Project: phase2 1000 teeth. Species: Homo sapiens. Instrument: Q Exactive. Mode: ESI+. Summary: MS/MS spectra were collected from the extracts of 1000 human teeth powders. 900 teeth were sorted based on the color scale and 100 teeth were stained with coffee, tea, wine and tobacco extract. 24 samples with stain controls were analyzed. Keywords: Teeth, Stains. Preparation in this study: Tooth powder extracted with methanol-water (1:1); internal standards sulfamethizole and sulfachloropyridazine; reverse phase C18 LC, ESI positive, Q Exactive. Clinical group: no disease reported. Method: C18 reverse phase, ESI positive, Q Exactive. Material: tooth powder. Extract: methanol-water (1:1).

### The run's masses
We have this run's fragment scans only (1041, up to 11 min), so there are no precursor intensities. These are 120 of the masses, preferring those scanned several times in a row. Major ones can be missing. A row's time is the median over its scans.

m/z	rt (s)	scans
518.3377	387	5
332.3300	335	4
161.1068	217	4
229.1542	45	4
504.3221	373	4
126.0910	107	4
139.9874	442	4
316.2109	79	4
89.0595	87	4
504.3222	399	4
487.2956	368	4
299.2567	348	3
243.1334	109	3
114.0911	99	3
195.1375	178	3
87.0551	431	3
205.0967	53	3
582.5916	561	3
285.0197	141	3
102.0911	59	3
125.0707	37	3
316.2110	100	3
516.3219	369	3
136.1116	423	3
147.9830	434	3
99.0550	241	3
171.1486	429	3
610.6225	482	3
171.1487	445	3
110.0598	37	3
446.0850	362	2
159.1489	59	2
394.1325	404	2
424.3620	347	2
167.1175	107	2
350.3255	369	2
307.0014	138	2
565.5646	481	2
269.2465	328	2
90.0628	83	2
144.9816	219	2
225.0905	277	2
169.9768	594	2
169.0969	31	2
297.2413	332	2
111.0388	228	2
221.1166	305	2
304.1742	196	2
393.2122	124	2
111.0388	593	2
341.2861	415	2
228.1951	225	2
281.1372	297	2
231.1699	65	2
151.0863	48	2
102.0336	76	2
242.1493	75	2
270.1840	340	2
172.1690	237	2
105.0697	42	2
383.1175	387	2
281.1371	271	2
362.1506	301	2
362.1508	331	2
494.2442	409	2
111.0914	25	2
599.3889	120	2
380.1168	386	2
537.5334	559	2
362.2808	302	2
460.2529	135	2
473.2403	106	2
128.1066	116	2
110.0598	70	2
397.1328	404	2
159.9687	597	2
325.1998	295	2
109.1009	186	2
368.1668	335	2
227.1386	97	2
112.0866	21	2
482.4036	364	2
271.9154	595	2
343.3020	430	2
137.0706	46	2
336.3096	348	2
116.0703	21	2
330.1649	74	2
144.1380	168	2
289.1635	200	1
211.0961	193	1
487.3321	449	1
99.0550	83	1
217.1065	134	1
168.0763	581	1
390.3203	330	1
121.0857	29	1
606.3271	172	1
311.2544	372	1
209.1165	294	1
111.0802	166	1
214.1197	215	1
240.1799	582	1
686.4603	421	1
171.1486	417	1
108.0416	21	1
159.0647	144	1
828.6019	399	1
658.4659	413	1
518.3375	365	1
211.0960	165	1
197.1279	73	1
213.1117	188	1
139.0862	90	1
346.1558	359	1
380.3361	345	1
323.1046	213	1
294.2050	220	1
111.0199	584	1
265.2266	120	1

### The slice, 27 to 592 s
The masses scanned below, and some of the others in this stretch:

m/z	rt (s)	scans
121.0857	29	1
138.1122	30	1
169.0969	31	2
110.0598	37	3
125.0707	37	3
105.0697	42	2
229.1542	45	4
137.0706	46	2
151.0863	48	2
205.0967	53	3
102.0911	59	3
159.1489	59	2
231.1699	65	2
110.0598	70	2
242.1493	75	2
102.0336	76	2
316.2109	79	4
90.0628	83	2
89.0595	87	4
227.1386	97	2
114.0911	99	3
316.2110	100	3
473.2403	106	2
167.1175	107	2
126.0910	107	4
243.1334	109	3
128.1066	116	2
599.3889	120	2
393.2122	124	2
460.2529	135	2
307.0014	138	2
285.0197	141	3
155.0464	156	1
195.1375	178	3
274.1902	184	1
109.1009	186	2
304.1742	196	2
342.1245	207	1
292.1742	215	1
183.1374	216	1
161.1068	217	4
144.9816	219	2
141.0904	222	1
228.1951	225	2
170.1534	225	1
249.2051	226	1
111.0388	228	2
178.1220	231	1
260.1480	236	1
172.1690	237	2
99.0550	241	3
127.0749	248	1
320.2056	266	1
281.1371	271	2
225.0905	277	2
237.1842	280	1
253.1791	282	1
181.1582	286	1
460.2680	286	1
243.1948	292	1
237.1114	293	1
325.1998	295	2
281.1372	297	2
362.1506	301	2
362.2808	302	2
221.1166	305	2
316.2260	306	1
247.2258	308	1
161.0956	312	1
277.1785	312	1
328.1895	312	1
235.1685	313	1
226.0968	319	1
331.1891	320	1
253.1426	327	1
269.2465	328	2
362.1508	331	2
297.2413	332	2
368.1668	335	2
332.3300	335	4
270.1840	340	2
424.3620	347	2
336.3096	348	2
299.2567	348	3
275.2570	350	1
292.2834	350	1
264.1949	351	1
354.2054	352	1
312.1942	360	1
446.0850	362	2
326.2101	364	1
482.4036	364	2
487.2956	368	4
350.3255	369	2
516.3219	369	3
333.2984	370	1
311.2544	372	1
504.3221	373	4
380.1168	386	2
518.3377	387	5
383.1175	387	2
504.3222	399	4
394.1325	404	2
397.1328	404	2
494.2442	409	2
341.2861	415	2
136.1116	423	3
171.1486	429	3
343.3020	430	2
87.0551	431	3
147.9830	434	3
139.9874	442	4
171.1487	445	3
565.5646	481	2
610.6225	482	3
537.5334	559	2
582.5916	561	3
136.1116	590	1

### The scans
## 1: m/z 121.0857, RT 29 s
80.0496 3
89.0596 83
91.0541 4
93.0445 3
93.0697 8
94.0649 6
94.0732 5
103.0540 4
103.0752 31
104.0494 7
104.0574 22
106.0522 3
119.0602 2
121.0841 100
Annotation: Tentative formulas, best first: C5H13O3+, score 0.86. The first would be C5H12O3 as [M+H]+. Assuming C5H13O3+: assigned ions: 103.0752 C5H11O2+, 89.0596 C4H9O2+. Losses from the precursor: H2O to 103.0752, CH4O to 89.0596.

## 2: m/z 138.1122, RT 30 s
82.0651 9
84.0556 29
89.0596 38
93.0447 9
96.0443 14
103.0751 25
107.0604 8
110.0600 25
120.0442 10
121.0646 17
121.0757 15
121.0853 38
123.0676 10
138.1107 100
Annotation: Losses from the precursor: NH3 to 121.0853, H2O + NH3 to 103.0751. Fragments with one fitting formula: 121.0853 C5H13O3+.

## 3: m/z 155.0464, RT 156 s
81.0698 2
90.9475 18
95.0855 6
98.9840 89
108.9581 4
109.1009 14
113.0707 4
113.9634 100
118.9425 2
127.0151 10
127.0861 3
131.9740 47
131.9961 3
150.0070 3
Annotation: Ion formula probably C4H12O4P+. Possibly formed in the source. Much of the strong signal is not assigned to this ion.

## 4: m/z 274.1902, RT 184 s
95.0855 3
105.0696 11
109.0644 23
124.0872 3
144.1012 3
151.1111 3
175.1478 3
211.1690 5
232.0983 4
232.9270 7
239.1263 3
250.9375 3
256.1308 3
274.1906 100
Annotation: Ion formula probably C16H24N3O+. Another ion of the same compound would help confirm this.
Assigned peaks: 95.0855 C7H11+; 105.0696 C8H9+; 109.0644 C7H9O+; 124.0872 C6H10N3+; 151.1111 C10H15O+; 175.1478 C13H19+ (loss of C3H5N3O); 274.1906 C16H24N3O+ precursor

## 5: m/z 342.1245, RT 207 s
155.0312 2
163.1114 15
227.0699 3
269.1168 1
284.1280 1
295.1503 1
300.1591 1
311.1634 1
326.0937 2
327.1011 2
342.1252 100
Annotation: Tentative formulas, best first: C20H21ClNO2+, score 0.56; C19H21NO3P+, score 0.08. The first would be C20H20ClNO2 as [M+H]+. Assuming C20H21ClNO2+: assigned product ions: 326.0937 C19H17ClNO2+, 163.1114 C11H15O+.

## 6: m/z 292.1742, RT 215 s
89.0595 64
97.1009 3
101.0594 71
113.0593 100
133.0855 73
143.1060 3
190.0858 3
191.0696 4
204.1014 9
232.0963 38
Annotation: Ion formula probably C13H26NO6+.
Assigned peaks: 89.0595 C4H9O2+; 101.0594 C5H9O2+; 113.0593 C6H9O2+; 133.0855 C6H13O3+; 204.1014 C12H14NO2+

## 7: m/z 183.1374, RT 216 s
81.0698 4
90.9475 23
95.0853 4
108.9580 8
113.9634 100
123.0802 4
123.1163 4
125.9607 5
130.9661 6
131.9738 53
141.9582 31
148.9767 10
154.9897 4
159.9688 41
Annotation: Ion C11H19O2+, likely [M+H]+ of C11H18O2; structure open. Much of the strong signal is not assigned to this ion.

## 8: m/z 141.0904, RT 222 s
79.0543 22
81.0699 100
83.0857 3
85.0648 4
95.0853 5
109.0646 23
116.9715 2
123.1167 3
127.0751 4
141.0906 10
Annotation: Composition C8H13O2+; not identified further.
Assigned peaks: 79.0543 C6H7+ (loss of C2H6O2); 81.0699 C6H9+ (loss of C2H4O2); 95.0853 C7H11+ (loss of CH2O2); 109.0646 C7H9O+ (loss of CH4O); 141.0906 C8H13O2+ precursor

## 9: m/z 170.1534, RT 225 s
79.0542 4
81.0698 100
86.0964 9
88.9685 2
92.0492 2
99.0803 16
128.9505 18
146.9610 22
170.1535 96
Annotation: Composition C10H20NO+; not identified further.
Assigned peaks: 79.0542 C6H7+; 81.0698 C6H9+ (loss of C4H11NO); 86.0964 C5H12N+ (loss of C5H8O); 99.0803 C6H11O+ (loss of C4H9N); 170.1535 C10H20NO+ precursor

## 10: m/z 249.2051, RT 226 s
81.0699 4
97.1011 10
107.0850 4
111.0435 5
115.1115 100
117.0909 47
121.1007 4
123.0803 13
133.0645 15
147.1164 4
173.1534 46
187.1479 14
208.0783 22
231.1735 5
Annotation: Ion C13H29O4+, likely [M+H]+ of C13H28O4; structure open. Class: Organooxygen compounds.
Assigned peaks: 81.0699 C6H9+; 97.1011 C7H13+; 107.0850 C8H11+; 115.1115 C7H15O+; 117.0909 C6H13O2+; 121.1007 C9H13+; 123.0803 C8H11O+; 147.1164 C11H15+; 173.1534 C10H21O2+ (loss of C3H8O2)
Chance of each structure for C13H28O4 [M+H]+: Tri(propylene glycol) butyl ether, CCCCOCC(C)OCC(C)OCC(C)O, p=18%; 2-[2-(2-butoxypropoxy)propoxy]propan-1-ol, CCCCOC(C)COC(C)COC(C)CO, p=5%; 3-[3-(3-butoxypropoxy)propoxy]propan-1-ol, CCCCOCCCOCCCOCCCO, p=4%; not listed, p=73%

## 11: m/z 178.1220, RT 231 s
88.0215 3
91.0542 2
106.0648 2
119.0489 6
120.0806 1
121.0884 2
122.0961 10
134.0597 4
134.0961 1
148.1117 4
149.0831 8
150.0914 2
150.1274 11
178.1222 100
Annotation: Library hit: 4-(Diethylamino)benzaldehyde; C11H15NO; [M+H]+; CCN(CC)c1ccc(C=O)cc1. (Benzene and substituted derivatives).
Assigned peaks: 106.0648 C7H8N+ (loss of C4H8O); 121.0884 C8H11N+•; 122.0961 C8H12N+ (loss of C3H4O); 134.0597 C8H8NO+ (loss of C3H8); 134.0961 C9H12N+ (loss of C2H4O); 148.1117 C10H14N+ (loss of CH2O); 149.0831 C9H11NO+•; 150.0914 C9H12NO+ (loss of C2H4); 150.1274 C10H16N+ (loss of CO); 178.1222 C11H16NO+ precursor

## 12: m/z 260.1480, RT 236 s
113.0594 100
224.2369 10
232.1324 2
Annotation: Composition C12H22NO5+; not identified further.
Assigned peaks: 113.0594 C6H9O2+

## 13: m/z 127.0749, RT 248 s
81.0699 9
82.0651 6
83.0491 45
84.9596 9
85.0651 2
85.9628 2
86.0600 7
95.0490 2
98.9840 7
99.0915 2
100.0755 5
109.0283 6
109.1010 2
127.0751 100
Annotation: Composition C7H11O2+; not identified further.
Assigned peaks: 81.0699 C6H9+ (loss of CH2O2); 83.0491 C5H7O+ (loss of C2H4O); 85.0651 C5H9O+ (loss of C2H2O); 127.0751 C7H11O2+ precursor
Chance of each structure for C7H10O2 [M+H]+: ethenyl 3-methylbut-2-enoate, C=COC(=O)C=C(C)C, p=6%; 6-heptynoic acid, C#CCCCCC(=O)O, p=5%; not listed, p=89%

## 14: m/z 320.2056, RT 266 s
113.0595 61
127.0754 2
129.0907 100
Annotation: Ion formula probably C15H30NO6+.
Assigned peaks: 113.0595 C6H9O2+; 129.0907 C7H13O2+

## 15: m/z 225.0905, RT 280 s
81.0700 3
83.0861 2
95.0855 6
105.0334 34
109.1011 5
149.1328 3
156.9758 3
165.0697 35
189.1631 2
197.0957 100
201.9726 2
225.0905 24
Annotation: Composition C15H13O2+; not identified further.
Assigned peaks: 105.0334 C7H5O+; 165.0697 C13H9+ (loss of C2H4O2); 197.0957 C14H13O+ (loss of CO); 225.0905 C15H13O2+ precursor

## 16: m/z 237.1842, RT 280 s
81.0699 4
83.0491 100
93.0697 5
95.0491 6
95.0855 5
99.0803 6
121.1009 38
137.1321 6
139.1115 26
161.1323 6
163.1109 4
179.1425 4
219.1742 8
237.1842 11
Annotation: Composition C15H25O2+; not identified further.
Assigned peaks: 81.0699 C6H9+; 83.0491 C5H7O+; 93.0697 C7H9+; 95.0491 C6H7O+; 95.0855 C7H11+; 99.0803 C6H11O+; 121.1009 C9H13+; 137.1321 C10H17+; 139.1115 C9H15O+ (loss of C6H10O); 161.1323 C12H17+ (loss of C3H8O2); 163.1109 C11H15O+ (loss of C4H10O); 219.1742 C15H23O+ (loss of H2O); 237.1842 C15H25O2+ precursor

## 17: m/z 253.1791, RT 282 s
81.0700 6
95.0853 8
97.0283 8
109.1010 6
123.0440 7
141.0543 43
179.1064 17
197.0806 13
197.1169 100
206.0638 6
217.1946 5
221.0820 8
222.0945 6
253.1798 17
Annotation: Ion C15H25O3+, likely [M+H]+ of C15H24O3; structure open.
Assigned peaks: 81.0700 C6H9+; 95.0853 C7H11+; 97.0283 C5H5O2+; 109.1010 C8H13+; 123.0440 C7H7O2+; 141.0543 C7H9O3+; 179.1064 C11H15O2+ (loss of C4H10O); 197.1169 C11H17O3+ (loss of C4H8); 253.1798 C15H25O3+ precursor

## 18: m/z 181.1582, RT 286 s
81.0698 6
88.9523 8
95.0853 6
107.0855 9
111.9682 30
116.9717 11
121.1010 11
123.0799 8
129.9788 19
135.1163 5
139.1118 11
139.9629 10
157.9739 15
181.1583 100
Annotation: Composition C12H21O+; not identified further.

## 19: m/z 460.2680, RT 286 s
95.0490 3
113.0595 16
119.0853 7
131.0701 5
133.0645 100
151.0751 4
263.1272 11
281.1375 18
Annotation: Ion formula probably C26H38NO6+.
Assigned peaks: 113.0595 C6H9O2+; 119.0853 C9H11+; 131.0701 C6H11O3+; 133.0645 C9H9O+; 263.1272 C15H19O4+; 281.1375 C15H21O5+

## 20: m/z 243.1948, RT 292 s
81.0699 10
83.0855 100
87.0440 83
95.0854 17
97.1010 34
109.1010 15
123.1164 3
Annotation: Composition C14H27O3+; not identified further.
Assigned peaks: 81.0699 C6H9+; 83.0855 C6H11+; 87.0440 C4H7O2+; 95.0854 C7H11+; 97.1010 C7H13+; 109.1010 C8H13+

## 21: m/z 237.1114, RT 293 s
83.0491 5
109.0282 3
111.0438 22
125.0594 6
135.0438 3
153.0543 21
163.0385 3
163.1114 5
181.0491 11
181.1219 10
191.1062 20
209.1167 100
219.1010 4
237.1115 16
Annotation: Composition C13H17O4+; not identified further.
Assigned peaks: 83.0491 C5H7O+; 111.0438 C6H7O2+; 125.0594 C7H9O2+; 153.0543 C8H9O3+ (loss of C5H8O); 163.1114 C11H15O+ (loss of C2H2O3); 181.0491 C9H9O4+ (loss of C4H8); 181.1219 C11H17O2+ (loss of C2O2); 191.1062 C12H15O2+ (loss of CH2O2); 209.1167 C12H17O3+ (loss of CO); 219.1010 C13H15O3+ (loss of H2O); 237.1115 C13H17O4+ precursor

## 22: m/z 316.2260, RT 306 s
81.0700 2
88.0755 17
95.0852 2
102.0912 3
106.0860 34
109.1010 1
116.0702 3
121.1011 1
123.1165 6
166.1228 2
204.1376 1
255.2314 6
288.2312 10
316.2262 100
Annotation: Composition C20H30NO2+; not identified further.
Assigned peaks: 81.0700 C6H9+; 88.0755 C4H10NO+; 95.0852 C7H11+; 102.0912 C5H12NO+; 106.0860 C4H12NO2+; 116.0702 C5H10NO2+; 123.1165 C9H15+; 166.1228 C10H16NO+; 288.2312 C19H30NO+ (loss of CO); 316.2262 C20H30NO2+ precursor

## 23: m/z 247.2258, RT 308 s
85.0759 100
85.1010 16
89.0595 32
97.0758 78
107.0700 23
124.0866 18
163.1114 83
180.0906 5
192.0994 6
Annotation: Composition C14H31O3+; not identified further. This scan alone may not settle the call. Much of the strong signal is not assigned to this ion.

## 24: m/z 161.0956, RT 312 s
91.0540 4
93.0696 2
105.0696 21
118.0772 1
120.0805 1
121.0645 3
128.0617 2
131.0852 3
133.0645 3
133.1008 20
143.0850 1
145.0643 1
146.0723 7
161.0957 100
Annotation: Level 3: related to the [M+H]+ ion of 4-Phenyl-3-buten-2-one, CC(=O)C=Cc1ccccc1, with +CH2 (+14.0157 Da). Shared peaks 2, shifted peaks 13. That gives C11H12O ([M+H]+). Suggests one more CH2 (methylated form or homolog). The formula is firmer than the structure.
Assigned peaks: 91.0540 C7H7+ (loss of C4H6O); 93.0696 C7H9+ (loss of C4H4O); 105.0696 C8H9+ (loss of C3H4O); 121.0645 C8H9O+ (loss of C3H4); 131.0852 C10H11+ (loss of CH2O); 133.1008 C10H13+ (loss of CO); 143.0850 C11H11+ (loss of H2O); 145.0643 C10H9O+ (loss of CH4); 146.0723 C10H10O+•; 161.0957 C11H13O+ precursor

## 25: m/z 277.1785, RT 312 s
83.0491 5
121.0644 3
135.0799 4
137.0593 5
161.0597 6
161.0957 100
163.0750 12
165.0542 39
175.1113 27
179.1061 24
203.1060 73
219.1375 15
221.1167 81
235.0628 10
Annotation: Composition C17H25O3+; not identified further.
Assigned peaks: 83.0491 C5H7O+; 137.0593 C8H9O2+; 161.0597 C10H9O2+; 161.0957 C11H13O+; 163.0750 C10H11O2+; 165.0542 C9H9O3+; 175.1113 C12H15O+; 179.1061 C11H15O2+ (loss of C6H10O); 203.1060 C13H15O2+ (loss of C4H10O); 219.1375 C14H19O2+ (loss of C3H6O); 221.1167 C13H17O3+ (loss of C4H8)

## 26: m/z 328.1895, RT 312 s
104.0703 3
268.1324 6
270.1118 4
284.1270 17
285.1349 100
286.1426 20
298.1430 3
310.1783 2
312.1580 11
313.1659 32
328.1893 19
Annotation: Composition C20H26NO3+; not identified further.
Assigned peaks: 268.1324 C17H18NO2+ (loss of C3H8O); 284.1270 C17H18NO3+ (loss of C3H8); 285.1349 C17H19NO3+•; 286.1426 C17H20NO3+ (loss of C3H6); 312.1580 C19H22NO3+ (loss of CH4); 313.1659 C19H23NO3+•; 328.1893 C20H26NO3+ precursor

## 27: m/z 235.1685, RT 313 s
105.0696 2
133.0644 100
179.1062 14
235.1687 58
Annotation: Composition C15H23O2+; not identified further.
Assigned peaks: 133.0644 C9H9O+; 179.1062 C11H15O2+ (loss of C4H8); 235.1687 C15H23O2+ precursor

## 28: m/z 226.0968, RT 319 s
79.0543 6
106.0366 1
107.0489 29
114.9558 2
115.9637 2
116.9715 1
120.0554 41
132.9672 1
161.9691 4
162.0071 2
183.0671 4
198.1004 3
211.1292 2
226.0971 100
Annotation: C13H11N3O, seen as [M+H]+; assigned to Drometrizole, Cc1ccc(O)c(-n2nc3ccccc3n2)c1. Class: Azoles.
Assigned peaks: 79.0543 C6H7+; 107.0489 C7H7O+; 120.0554 C6H6N3+; 183.0671 C12H9NO+•; 226.0971 C13H12N3O+ precursor
Chance of each structure for C13H11N3O [M+H]+: Drometrizole, Cc1ccc(O)c(-n2nc3ccccc3n2)c1, p=94%; not listed, p=6%

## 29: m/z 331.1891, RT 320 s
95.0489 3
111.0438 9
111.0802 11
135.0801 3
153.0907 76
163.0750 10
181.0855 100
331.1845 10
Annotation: Composition C20H27O4+; not identified further.
Assigned peaks: 111.0438 C6H7O2+; 111.0802 C7H11O+; 153.0907 C9H13O2+; 163.0750 C10H11O2+; 181.0855 C10H13O3+

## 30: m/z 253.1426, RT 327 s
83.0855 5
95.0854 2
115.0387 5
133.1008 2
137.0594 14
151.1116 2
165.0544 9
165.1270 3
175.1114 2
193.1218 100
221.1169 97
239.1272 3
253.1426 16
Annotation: Composition C14H21O4+; not identified further.
Assigned peaks: 83.0855 C6H11+; 115.0387 C5H7O3+; 137.0594 C8H9O2+; 165.0544 C9H9O3+ (loss of C5H12O); 193.1218 C12H17O2+ (loss of C2H4O2); 221.1169 C13H17O3+ (loss of CH4O); 253.1426 C14H21O4+ precursor

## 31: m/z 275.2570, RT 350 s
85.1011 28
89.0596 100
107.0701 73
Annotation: Composition C16H35O3+; not identified further. Class: Organooxygen compounds.
Assigned peaks: 85.1011 C6H13+; 107.0701 C4H11O3+

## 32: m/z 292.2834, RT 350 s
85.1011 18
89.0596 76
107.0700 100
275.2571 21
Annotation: [M+NH4]+ of C16H34O3; a weak lead is 2-(2-dodecoxyethoxy)ethanol, CCCCCCCCCCCCOCCOCCO or something close to it. Class: Organooxygen compounds.
Assigned peaks: 85.1011 C6H13+; 107.0700 C4H11O3+; 275.2571 C16H35O3+ (loss of NH3)

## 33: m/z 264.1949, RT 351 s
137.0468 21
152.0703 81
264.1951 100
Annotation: Ion C16H26NO2+, likely [M+H]+ of C16H25NO2; structure open.
Assigned peaks: 137.0468 C7H7NO2+•; 152.0703 C8H10NO2+; 264.1951 C16H26NO2+ precursor

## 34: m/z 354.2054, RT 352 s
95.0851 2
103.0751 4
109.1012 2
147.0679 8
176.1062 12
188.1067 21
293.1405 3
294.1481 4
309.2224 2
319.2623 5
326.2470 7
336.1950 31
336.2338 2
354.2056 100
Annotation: Composition C22H28NO3+; not identified further.
Assigned peaks: 95.0851 C7H11+; 103.0751 C5H11O2+; 109.1012 C8H13+; 147.0679 C9H9NO+•; 176.1062 C11H14NO+; 188.1067 C12H14NO+; 294.1481 C19H20NO2+ (loss of C3H8O); 336.1950 C22H26NO2+ (loss of H2O); 354.2056 C22H28NO3+ precursor

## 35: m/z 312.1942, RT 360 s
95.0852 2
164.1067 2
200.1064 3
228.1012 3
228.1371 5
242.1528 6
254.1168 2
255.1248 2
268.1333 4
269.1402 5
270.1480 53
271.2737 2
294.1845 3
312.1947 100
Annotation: Composition C20H26NO2+; not identified further.
Assigned peaks: 200.1064 C13H14NO+; 228.1012 C14H14NO2+ (loss of C6H12); 228.1371 C15H18NO+ (loss of C5H8O); 242.1528 C16H20NO+ (loss of C4H6O); 268.1333 C17H18NO2+ (loss of C3H8); 270.1480 C17H20NO2+ (loss of C3H6); 294.1845 C20H24NO+ (loss of H2O); 312.1947 C20H26NO2+ precursor

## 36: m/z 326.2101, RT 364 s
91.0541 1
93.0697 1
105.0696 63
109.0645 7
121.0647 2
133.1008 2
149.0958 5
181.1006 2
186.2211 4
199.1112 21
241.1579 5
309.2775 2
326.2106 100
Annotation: Composition C21H28NO2+; not identified further.
Assigned peaks: 105.0696 C8H9+; 109.0645 C7H9O+; 149.0958 C10H13O+; 199.1112 C14H15O+; 241.1579 C17H21O+ (loss of C4H7NO); 326.2106 C21H28NO2+ precursor

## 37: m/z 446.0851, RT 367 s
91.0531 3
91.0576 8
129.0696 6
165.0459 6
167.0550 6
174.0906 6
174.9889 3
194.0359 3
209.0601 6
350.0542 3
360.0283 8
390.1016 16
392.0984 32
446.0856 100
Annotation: Fragments with one fitting formula: 129.0696 C10H9+.

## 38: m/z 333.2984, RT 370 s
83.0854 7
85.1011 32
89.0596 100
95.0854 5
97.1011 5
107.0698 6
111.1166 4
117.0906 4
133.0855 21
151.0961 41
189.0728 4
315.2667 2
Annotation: Composition C19H41O4+; not identified further. Class: Organooxygen compounds.
Assigned peaks: 83.0854 C6H11+; 85.1011 C6H13+; 95.0854 C7H11+; 97.1011 C7H13+; 107.0698 C4H11O3+; 111.1166 C8H15+; 117.0906 C6H13O2+; 151.0961 C6H15O4+

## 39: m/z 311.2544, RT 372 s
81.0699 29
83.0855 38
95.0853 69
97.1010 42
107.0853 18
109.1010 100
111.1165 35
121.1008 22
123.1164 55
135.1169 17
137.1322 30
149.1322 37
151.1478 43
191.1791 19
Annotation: Ion C17H36NaO3+, likely [M+Na]+ of C17H36O3; structure open. Another ion of the same compound would help confirm this.
Assigned peaks: 81.0699 C6H9+; 83.0855 C6H11+; 95.0853 C7H11+; 97.1010 C7H13+; 107.0853 C8H11+; 109.1010 C8H13+; 111.1165 C8H15+; 121.1008 C9H13+; 123.1164 C9H15+; 135.1169 C10H15+; 137.1322 C10H17+; 149.1322 C11H17+; 151.1478 C11H19+; 191.1791 C14H23+

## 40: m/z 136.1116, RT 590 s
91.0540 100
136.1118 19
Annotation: Composition C9H14N+; not identified further. Class: Benzene and substituted derivatives. This scan alone may not settle the call.
Assigned peaks: 91.0540 C7H7+ (loss of C2H7N); 136.1118 C9H14N+ precursor

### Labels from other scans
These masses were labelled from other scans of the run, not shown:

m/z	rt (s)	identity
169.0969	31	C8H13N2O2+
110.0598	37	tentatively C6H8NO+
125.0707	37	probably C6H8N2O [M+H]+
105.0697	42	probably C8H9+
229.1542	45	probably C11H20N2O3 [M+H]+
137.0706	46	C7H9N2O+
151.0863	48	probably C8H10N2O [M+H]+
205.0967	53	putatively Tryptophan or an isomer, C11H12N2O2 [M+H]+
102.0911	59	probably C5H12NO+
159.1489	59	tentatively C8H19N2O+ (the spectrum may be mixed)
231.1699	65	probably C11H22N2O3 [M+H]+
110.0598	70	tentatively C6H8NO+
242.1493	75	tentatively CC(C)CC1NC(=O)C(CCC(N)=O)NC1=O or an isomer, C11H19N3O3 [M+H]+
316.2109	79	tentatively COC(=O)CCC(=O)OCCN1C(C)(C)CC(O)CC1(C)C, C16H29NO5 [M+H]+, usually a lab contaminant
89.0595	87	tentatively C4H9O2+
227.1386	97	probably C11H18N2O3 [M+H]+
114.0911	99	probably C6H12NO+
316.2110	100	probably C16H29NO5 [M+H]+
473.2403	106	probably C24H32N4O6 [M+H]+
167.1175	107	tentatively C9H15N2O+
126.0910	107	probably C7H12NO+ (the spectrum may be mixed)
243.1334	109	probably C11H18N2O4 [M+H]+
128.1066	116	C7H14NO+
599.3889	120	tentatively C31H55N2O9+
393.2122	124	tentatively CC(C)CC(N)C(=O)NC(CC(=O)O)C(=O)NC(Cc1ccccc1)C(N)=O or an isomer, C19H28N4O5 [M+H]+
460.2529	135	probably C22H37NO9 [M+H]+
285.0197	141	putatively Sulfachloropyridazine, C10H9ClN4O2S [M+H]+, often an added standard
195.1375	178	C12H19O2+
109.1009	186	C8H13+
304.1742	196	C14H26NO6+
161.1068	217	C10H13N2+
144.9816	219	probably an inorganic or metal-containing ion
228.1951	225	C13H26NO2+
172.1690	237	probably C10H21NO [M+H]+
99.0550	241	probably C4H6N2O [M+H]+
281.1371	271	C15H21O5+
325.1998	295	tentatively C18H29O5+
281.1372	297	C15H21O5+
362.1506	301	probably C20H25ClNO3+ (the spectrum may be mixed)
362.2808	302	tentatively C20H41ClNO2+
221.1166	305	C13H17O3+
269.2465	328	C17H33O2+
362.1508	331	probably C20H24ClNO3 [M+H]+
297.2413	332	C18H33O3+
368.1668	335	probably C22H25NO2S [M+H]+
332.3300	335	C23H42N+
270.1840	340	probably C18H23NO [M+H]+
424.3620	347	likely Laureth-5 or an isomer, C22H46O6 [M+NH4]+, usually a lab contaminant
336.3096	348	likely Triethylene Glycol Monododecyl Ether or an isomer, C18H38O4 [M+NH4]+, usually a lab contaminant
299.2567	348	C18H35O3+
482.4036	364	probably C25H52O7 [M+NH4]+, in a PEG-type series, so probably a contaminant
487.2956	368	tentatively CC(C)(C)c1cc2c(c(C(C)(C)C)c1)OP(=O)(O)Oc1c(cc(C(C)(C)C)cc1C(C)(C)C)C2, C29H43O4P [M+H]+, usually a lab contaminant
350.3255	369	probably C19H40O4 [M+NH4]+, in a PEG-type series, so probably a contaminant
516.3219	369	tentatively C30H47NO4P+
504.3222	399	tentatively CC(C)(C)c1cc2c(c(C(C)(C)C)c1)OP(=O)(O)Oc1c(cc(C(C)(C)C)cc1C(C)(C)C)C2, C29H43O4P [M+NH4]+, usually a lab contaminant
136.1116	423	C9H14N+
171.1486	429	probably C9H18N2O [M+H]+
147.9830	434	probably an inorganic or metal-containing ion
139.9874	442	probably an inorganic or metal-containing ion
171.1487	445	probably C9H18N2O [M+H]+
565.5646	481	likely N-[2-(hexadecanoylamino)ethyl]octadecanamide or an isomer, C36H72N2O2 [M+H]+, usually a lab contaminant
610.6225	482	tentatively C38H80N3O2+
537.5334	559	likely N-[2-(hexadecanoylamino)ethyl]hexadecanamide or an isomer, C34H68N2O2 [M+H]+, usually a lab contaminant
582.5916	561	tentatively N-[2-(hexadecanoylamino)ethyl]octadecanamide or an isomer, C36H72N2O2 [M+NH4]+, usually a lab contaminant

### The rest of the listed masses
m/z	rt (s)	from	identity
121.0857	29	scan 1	unknown
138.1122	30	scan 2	unknown
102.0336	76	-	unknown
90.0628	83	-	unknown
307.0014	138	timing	probably [M+Na]+ of the molecule that gives 285.0197 (putatively Sulfachloropyridazine), often an added standard
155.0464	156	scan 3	tentatively C4H12O4P+ (the spectrum may be mixed)
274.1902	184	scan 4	tentatively C16H24N3O+
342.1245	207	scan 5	unknown
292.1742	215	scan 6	tentatively C13H26NO6+
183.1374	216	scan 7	probably C11H18O2 [M+H]+ (the spectrum may be mixed)
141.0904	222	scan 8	C8H13O2+
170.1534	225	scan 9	C10H20NO+
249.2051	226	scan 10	probably C13H28O4 [M+H]+
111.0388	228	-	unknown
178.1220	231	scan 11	putatively 4-(Diethylamino)benzaldehyde, C11H15NO [M+H]+
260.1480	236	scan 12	C12H22NO5+
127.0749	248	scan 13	C7H11O2+
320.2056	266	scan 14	tentatively C15H30NO6+
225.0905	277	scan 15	C15H13O2+
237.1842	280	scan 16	C15H25O2+
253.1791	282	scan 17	probably C15H24O3 [M+H]+
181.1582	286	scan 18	probably C12H21O+
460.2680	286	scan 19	tentatively C26H38NO6+
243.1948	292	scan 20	C14H27O3+
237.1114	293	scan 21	C13H17O4+
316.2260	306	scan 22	C20H30NO2+
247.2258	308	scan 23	probably C14H31O3+ (the spectrum may be mixed)
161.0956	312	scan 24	probably C11H12O [M+H]+
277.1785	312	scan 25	C17H25O3+
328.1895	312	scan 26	C20H26NO3+
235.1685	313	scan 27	C15H23O2+
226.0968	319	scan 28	Drometrizole, C13H11N3O [M+H]+, usually a lab contaminant
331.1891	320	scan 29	C20H27O4+
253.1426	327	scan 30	C14H21O4+
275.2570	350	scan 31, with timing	probably [M+H]+ of the molecule that gives 292.2834 (tentatively 2-(2-dodecoxyethoxy)ethanol or an isomer), usually a lab contaminant
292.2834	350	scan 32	tentatively 2-(2-dodecoxyethoxy)ethanol or an isomer, C16H34O3 [M+NH4]+, usually a lab contaminant
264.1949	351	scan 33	probably C16H25NO2 [M+H]+
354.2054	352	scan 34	C22H28NO3+
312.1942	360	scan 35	C20H26NO2+
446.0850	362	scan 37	unknown
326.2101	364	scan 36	C21H28NO2+
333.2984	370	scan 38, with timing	probably [M+H]+ of the molecule that gives 350.3255 (C19H40O4), in a PEG-type series, so probably a contaminant
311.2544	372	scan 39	probably C17H36O3 [M+Na]+
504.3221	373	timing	probably [M+NH4]+ of the molecule that gives 487.2956 (C29H43O4P), usually a lab contaminant
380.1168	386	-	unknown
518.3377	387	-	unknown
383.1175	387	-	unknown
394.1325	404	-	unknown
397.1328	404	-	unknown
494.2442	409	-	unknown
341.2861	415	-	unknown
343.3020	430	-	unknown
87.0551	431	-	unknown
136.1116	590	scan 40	probably C9H14N+

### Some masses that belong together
- At 141 s, 2 masses probably come from one molecule, putatively Sulfachloropyridazine (C10H9ClN4O2S), often an added standard: 285.0197 [M+H]+ and 307.0014 [M+Na]+.
- At 350 s, 2 masses probably come from one molecule, tentatively 2-(2-dodecoxyethoxy)ethanol or an isomer (C16H34O3), usually a lab contaminant: 292.2834 [M+NH4]+ and 275.2570 [M+H]+.
- At 368 s, 2 masses probably come from one molecule, tentatively CC(C)(C)c1cc2c(c(C(C)(C)C)c1)OP(=O)(O)Oc1c(cc(C(C)(C)C)cc1C(C)(C)C)C2 (C29H43O4P), usually a lab contaminant: 487.2956 [M+H]+ and 504.3221 [M+NH4]+.
- At 369 s, 2 masses probably come from one molecule, C19H40O4, in a PEG-type series, so probably a contaminant: 350.3255 [M+NH4]+ and 333.2984 [M+H]+.